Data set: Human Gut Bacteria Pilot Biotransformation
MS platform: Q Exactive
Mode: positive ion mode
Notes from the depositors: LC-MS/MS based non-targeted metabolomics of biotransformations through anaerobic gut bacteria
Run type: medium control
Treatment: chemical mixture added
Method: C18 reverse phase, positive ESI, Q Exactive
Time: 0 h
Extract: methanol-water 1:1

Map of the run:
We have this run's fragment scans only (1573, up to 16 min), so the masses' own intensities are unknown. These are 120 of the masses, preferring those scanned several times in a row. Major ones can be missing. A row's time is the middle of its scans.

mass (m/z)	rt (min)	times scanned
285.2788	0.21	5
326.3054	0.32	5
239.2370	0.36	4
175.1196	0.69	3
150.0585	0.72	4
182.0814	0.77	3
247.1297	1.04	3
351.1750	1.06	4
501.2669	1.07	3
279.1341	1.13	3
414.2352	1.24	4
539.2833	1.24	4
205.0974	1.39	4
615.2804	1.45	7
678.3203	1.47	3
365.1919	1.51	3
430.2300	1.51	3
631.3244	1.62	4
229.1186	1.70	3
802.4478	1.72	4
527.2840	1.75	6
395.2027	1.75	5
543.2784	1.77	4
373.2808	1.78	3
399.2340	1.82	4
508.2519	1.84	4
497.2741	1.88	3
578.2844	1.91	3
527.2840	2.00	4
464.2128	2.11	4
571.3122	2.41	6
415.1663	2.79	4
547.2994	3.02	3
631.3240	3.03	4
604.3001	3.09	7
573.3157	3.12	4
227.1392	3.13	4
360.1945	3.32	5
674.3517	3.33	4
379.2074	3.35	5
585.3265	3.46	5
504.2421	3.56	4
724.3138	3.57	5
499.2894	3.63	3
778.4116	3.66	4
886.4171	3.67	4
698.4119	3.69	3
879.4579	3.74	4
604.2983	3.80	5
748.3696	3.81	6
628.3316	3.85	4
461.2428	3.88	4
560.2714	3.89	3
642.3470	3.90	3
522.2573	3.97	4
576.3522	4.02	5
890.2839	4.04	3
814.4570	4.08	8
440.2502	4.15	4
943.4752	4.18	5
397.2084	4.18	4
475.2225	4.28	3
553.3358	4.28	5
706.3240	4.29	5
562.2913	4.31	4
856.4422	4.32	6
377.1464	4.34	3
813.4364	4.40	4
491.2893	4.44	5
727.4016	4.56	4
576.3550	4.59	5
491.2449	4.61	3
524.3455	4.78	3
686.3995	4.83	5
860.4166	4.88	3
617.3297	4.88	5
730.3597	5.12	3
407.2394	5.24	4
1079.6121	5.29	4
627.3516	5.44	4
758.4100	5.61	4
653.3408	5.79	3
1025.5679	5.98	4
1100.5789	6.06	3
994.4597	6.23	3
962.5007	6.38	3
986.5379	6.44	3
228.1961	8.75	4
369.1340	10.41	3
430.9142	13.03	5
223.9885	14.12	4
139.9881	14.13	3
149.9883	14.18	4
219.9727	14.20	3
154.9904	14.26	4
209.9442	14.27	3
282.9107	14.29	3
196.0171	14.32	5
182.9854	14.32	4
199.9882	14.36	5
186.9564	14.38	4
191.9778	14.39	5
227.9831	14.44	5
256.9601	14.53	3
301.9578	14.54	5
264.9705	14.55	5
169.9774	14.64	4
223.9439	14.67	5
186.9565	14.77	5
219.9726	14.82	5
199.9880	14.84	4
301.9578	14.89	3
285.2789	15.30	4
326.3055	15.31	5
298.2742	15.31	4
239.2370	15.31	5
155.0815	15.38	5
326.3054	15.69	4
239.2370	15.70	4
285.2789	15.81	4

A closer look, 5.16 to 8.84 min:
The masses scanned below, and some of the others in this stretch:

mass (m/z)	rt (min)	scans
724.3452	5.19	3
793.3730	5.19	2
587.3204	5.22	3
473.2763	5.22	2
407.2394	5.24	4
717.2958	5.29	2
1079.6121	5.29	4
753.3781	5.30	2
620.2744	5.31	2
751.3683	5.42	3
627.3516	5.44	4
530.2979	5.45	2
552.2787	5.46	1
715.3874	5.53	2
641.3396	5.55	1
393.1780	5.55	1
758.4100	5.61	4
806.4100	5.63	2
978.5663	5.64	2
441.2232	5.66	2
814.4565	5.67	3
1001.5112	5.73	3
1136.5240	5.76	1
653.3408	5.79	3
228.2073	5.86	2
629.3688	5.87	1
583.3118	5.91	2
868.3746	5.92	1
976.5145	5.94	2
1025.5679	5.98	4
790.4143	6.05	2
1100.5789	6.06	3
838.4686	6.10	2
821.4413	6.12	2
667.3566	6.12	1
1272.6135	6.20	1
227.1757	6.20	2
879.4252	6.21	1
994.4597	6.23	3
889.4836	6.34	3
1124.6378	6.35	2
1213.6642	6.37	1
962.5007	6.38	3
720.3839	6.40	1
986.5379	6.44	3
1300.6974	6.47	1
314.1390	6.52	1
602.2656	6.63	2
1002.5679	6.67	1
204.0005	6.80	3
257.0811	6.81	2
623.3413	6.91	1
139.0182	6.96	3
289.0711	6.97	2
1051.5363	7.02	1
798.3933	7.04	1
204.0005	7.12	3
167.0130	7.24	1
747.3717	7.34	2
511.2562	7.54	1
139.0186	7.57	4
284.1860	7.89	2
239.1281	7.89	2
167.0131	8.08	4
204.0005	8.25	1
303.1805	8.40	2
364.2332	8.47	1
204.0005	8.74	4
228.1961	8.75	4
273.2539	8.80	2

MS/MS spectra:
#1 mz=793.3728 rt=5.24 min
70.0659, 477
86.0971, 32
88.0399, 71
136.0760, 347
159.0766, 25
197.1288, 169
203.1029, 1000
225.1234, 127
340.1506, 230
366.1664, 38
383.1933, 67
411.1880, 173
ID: Ion C35H53N8O13+, likely [M+NH4]+ of C35H49N7O13; structure open.
Structure candidates for C35H49N7O13 [M+NH4]+, most likely first:
- CC(C)CC(NC(=O)C1CCC(=O)N1)C(=O)NC(CC(=O)O)C(=O)NC(C)C(=O)NC(Cc1ccc(O)cc1)C(=O)N1CCCC1C(=O)NC(CO)C(=O)O (in silico), p=0.11
- other, p=0.89

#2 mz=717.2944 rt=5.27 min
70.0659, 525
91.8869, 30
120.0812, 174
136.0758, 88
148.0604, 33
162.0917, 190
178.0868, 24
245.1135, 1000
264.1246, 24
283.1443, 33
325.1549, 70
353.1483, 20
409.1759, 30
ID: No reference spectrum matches. Formula: undetermined. By mass alone: 136.0758 C8H10NO+, 120.0812 C8H10N+.

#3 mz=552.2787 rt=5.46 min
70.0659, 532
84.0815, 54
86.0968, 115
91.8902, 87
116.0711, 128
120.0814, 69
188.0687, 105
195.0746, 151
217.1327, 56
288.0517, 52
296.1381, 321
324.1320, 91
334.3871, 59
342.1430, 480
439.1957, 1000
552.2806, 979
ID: Ion C27H39N5NaO6+, likely [M+Na]+ of C27H39N5O6; structure open.
Structure candidates for C27H39N5O6 [M+Na]+, most likely first:
- CCC(C)C(NC(=O)C1CCCN1C(=O)C(Cc1ccccc1)NC(=O)CNC(=O)C1CCCN1)C(=O)O (in silico), p=0.07
- CCC(C)C(NC(=O)C1CCCN1C(=O)C(Cc1ccccc1)NC(=O)C1CCCN1C(=O)CN)C(=O)O, p=0.04
- CC(C)CC(NC(=O)C1CCCN1C(=O)C(Cc1ccccc1)NC(=O)CNC(=O)C1CCCN1)C(=O)O (in silico), p=0.03
- other, p=0.86

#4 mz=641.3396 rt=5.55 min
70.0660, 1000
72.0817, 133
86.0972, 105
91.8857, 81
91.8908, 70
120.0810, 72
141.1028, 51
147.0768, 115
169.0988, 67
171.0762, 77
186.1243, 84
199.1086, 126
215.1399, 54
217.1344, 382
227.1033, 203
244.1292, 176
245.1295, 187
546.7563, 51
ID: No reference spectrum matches. Formula: undetermined. By mass alone: 147.0768 C5H11N2O3+, 141.1028 C7H13N2O+, 120.0810 C8H10N+.

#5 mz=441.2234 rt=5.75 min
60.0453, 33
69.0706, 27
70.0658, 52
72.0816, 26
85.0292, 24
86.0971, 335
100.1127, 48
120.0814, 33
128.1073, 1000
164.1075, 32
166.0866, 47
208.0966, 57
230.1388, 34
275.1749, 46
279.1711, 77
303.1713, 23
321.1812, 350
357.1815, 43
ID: Ion C21H33N2O8+, likely [M+H]+ of C21H32N2O8; structure open. Class: Carboxylic acids and derivatives.
Structure candidates for C21H32N2O8 [M+H]+, most likely first:
- CC(C)CC(NC1OC(CO)C(O)C(O)C1O)C(=O)NC(Cc1ccccc1)C(=O)O (in silico), p=0.11
- other, p=0.89

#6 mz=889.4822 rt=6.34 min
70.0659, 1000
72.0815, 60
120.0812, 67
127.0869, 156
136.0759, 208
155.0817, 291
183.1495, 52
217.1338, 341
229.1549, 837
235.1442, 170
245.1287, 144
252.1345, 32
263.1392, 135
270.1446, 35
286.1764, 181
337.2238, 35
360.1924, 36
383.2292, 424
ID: [M+H]+ of C46H64N8O10; a weak lead is CCC(C)C(NC(=O)C1CCCN1C(=O)CNC(=O)C1CCCN1C(=O)C(Cc1ccccc1)NC(=O)C1CCCN1C(=O)C(Cc1ccc(O)cc1)NC(=O)C(N)C(C)C)C(=O)O or something close to it.
Structure candidates for C46H64N8O10 [M+H]+, most likely first:
- CCC(C)C(NC(=O)C1CCCN1C(=O)CNC(=O)C1CCCN1C(=O)C(Cc1ccccc1)NC(=O)C1CCCN1C(=O)C(Cc1ccc(O)cc1)NC(=O)C(N)C(C)C)C(=O)O, p=0.23
- CCC(C)C(NC(=O)C1CCCN1C(=O)CNC(=O)C1CCCN1C(=O)C(Cc1ccccc1)NC(=O)C1CCCN1C(=O)C(NC(=O)C(N)Cc1ccc(O)cc1)C(C)C)C(=O)O (in silico), p=0.03
- other, p=0.74

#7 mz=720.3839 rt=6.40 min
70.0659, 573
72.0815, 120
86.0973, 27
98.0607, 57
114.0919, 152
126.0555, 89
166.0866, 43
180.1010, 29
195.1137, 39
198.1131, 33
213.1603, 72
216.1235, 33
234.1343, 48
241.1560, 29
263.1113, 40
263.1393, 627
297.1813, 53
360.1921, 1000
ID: Tentative composition C35H54N5O11+. A better scan would help confirm this.

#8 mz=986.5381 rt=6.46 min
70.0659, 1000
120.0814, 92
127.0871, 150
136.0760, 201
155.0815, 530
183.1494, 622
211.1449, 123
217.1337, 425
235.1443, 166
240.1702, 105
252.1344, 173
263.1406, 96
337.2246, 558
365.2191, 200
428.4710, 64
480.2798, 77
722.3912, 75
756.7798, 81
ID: Fragment formulas: 337.2246 C17H29N4O3+, 183.1494 C10H19N2O+, 155.0815 C7H11N2O2+, 70.0659 C4H8N+. [M+H]+ of C51H71N9O11; a weak lead is CCC(C)C(NC(=O)C1CCCN1C(=O)CNC(=O)C1CCCN1C(=O)C(Cc1ccccc1)NC(=O)C1CCCN1C(=O)C(Cc1ccc(O)cc1)NC(=O)C(N)C(C)C)C(=O)N1CCCC1C(=O)O or something close to it.
Structure candidates for C51H71N9O11 [M+H]+, most likely first:
- CCC(C)C(NC(=O)C1CCCN1C(=O)CNC(=O)C1CCCN1C(=O)C(Cc1ccccc1)NC(=O)C1CCCN1C(=O)C(Cc1ccc(O)cc1)NC(=O)C(N)C(C)C)C(=O)N1CCCC1C(=O)O, p=0.35
- other, p=0.65

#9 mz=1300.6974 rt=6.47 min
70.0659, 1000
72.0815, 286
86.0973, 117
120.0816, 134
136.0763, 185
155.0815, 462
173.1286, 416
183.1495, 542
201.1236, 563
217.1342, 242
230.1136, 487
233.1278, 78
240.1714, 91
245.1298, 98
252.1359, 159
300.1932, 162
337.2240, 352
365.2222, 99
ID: Tentative composition C64H94N13O16+.

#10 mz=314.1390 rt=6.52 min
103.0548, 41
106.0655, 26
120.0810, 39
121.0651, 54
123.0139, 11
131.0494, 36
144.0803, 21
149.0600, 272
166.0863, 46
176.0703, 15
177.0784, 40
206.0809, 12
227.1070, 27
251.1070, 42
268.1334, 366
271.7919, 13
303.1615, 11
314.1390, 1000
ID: Composition C18H20NO4+; not identified further.

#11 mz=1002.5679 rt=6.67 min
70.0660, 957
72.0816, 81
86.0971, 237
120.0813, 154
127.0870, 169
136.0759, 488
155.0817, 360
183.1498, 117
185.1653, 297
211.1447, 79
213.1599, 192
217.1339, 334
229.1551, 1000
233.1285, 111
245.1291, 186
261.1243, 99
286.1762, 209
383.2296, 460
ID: Tentative composition C52H76N9O11+.

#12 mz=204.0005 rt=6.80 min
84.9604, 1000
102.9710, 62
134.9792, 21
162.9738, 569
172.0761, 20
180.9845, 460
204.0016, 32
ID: Reads as inorganic or metal-containing ion.

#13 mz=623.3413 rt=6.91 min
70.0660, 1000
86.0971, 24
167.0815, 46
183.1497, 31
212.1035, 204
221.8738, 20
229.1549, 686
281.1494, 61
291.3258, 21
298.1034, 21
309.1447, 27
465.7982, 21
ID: Tentative composition C29H47N6O9+.

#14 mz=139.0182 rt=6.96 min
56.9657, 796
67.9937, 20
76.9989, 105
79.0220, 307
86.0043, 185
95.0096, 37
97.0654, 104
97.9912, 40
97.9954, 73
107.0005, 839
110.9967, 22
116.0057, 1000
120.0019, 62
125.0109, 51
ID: Likely calcium adduct ion: CaC4H7N2O+.

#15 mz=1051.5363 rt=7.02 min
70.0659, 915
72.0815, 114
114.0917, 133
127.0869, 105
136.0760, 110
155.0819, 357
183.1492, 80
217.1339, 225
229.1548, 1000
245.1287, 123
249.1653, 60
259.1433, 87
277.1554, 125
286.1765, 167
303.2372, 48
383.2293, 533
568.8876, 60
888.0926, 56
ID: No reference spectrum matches. Formula: undetermined. By mass alone: 155.0819 C7H11N2O2+, 136.0760 C8H10NO+, 127.0869 C6H11N2O+, 114.0917 C6H12NO+.

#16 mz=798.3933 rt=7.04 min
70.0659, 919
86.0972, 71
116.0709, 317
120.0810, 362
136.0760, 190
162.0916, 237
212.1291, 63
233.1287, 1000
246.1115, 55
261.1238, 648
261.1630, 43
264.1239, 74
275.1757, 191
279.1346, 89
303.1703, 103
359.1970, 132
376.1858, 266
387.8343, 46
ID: Peaks explained: 233.1287 C13H17N2O2+, 70.0659 C4H8N+. Tentative composition C40H56N5O12+.

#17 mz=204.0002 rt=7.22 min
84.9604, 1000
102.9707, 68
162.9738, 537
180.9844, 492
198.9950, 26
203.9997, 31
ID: Reads as inorganic or metal-containing ion.

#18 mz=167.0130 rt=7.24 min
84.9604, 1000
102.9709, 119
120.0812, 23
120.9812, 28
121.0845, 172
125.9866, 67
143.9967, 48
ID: Reads as inorganic or metal-containing ion. A better scan would help confirm this.

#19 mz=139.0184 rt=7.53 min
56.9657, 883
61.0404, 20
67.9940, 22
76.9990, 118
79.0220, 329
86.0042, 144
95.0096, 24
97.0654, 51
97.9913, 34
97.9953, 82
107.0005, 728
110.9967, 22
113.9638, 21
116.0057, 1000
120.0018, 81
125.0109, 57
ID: Likely calcium adduct ion: CaC4H7N2O+. A better scan would help confirm this.

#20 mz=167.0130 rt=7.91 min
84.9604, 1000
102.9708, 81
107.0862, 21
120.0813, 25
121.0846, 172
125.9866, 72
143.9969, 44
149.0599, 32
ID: Reads as inorganic or metal-containing ion.

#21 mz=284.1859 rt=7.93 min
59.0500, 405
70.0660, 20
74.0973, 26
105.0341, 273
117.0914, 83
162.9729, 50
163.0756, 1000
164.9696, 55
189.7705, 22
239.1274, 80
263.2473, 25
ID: Tentative composition C15H26NO4+. Much of the strong signal is not assigned to this ion.

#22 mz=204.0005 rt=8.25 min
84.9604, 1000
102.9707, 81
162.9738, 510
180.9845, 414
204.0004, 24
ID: Reads as inorganic or metal-containing ion.

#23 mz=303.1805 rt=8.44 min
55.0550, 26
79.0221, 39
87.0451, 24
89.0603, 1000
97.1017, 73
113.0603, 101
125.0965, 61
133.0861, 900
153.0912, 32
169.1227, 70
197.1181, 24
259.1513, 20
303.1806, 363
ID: Composition C15H27O6+; not identified further.

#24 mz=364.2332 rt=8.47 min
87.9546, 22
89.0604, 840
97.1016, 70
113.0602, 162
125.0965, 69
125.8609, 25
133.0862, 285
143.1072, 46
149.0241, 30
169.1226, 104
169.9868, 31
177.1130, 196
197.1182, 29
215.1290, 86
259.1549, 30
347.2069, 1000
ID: Tentative composition C17H34NO7+.

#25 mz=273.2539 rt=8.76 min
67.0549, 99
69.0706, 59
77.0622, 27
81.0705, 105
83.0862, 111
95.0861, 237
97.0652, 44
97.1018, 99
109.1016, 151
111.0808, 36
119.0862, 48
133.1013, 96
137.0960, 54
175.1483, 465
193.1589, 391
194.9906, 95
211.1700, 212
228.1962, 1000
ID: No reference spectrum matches. Candidate ion formulas, none certain: C15H33N2O2+, score 0.43. Losses from the precursor: C2H7N to 228.1962. By mass alone: 109.1016 C8H13+, 97.1018 C7H13+, 95.0861 C7H11+, 83.0862 C6H11+, 81.0705 C6H9+.

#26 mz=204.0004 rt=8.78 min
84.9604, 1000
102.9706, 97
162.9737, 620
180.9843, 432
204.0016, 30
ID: Reads as inorganic or metal-containing ion.

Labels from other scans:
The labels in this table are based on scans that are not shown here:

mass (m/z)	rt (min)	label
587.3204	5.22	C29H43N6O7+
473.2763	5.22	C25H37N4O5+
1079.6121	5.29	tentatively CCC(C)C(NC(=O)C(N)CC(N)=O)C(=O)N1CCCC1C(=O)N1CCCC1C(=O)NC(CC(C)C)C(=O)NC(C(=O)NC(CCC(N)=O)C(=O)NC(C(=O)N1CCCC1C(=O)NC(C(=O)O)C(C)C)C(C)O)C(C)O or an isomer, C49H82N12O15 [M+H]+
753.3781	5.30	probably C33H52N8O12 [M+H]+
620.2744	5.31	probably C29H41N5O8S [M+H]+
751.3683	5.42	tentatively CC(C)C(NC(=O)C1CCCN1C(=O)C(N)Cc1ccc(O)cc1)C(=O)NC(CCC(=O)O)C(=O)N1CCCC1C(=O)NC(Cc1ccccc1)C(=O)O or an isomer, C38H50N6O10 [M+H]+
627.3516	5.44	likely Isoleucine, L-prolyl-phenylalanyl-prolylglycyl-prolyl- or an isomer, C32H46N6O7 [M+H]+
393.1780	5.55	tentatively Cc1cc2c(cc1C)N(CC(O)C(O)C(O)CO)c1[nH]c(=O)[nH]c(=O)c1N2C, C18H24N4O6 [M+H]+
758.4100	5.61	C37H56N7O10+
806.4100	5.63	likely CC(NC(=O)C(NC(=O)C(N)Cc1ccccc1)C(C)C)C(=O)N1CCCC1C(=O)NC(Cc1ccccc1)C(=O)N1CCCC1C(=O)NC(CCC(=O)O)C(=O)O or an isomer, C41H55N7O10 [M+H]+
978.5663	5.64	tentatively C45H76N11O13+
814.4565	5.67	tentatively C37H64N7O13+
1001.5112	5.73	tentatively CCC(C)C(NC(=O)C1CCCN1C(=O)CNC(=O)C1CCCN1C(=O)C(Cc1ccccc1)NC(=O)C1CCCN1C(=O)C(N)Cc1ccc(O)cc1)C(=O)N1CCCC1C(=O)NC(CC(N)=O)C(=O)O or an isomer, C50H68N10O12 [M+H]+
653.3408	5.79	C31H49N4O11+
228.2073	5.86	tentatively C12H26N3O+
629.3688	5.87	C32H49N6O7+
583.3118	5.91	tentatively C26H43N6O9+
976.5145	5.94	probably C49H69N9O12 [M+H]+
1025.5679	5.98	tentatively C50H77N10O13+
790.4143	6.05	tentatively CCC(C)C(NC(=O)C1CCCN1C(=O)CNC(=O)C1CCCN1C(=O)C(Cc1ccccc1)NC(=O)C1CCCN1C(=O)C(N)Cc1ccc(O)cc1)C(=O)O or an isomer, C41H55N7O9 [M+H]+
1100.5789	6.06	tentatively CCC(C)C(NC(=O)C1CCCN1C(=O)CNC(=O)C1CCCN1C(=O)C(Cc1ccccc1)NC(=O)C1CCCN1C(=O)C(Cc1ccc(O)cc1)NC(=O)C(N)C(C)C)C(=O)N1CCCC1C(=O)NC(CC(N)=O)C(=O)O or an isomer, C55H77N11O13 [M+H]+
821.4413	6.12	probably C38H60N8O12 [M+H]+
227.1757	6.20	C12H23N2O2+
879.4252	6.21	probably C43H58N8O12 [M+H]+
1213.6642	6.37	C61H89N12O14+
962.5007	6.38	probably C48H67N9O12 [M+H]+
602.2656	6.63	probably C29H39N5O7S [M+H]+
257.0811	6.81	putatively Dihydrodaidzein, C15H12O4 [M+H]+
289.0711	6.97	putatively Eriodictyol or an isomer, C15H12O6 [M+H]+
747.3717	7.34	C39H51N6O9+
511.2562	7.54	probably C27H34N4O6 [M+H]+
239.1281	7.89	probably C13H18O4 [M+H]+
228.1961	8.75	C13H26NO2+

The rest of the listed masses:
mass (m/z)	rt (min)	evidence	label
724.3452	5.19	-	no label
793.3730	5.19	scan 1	probably C35H49N7O13 [M+NH4]+
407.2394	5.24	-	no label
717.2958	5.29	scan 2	no label
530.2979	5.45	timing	probably [M+H]+ of the molecule that gives 552.2787 (C27H39N5O6)
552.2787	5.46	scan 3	probably C27H39N5O6 [M+Na]+
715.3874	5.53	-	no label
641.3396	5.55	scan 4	no label
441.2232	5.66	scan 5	probably C21H32N2O8 [M+H]+
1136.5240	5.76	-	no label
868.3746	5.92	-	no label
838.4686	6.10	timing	probably [M+NH4]+ of the molecule that gives 821.4413 (C38H60N8O12)
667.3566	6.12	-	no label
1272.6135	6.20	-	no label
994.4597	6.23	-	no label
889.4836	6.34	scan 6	tentatively CCC(C)C(NC(=O)C1CCCN1C(=O)CNC(=O)C1CCCN1C(=O)C(Cc1ccccc1)NC(=O)C1CCCN1C(=O)C(Cc1ccc(O)cc1)NC(=O)C(N)C(C)C)C(=O)O or an isomer, C46H64N8O10 [M+H]+
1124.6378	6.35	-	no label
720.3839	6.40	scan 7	tentatively C35H54N5O11+
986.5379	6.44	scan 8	tentatively CCC(C)C(NC(=O)C1CCCN1C(=O)CNC(=O)C1CCCN1C(=O)C(Cc1ccccc1)NC(=O)C1CCCN1C(=O)C(Cc1ccc(O)cc1)NC(=O)C(N)C(C)C)C(=O)N1CCCC1C(=O)O or an isomer, C51H71N9O11 [M+H]+
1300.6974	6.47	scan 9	tentatively C64H94N13O16+
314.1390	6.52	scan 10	C18H20NO4+
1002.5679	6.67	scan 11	tentatively C52H76N9O11+
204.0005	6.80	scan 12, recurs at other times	probably an inorganic or metal-containing ion (perhaps background, or a peak's tail)
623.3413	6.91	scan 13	tentatively C29H47N6O9+
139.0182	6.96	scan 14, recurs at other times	probably a calcium adduct ion (perhaps background, or a peak's tail)
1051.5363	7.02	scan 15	no label
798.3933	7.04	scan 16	tentatively C40H56N5O12+
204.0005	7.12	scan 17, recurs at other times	probably an inorganic or metal-containing ion (perhaps background, or a peak's tail)
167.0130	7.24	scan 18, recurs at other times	probably an inorganic or metal-containing ion (perhaps background, or a peak's tail)
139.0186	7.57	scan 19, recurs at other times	probably a calcium adduct ion (perhaps background, or a peak's tail)
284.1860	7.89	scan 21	tentatively C15H26NO4+ (the spectrum may be mixed)
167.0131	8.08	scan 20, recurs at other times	probably an inorganic or metal-containing ion (perhaps background, or a peak's tail)
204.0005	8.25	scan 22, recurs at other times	probably an inorganic or metal-containing ion (perhaps background, or a peak's tail)
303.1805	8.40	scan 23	C15H27O6+
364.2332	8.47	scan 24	tentatively C17H34NO7+
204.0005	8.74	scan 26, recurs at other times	probably an inorganic or metal-containing ion (perhaps background, or a peak's tail)
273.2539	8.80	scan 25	no label

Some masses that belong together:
- At 5.46 min, 2 masses probably come from one molecule, C27H39N5O6: 552.2787 [M+Na]+ and 530.2979 [M+H]+.
- At 6.12 min, 2 masses probably come from one molecule, C38H60N8O12: 821.4413 [M+H]+ and 838.4686 [M+NH4]+.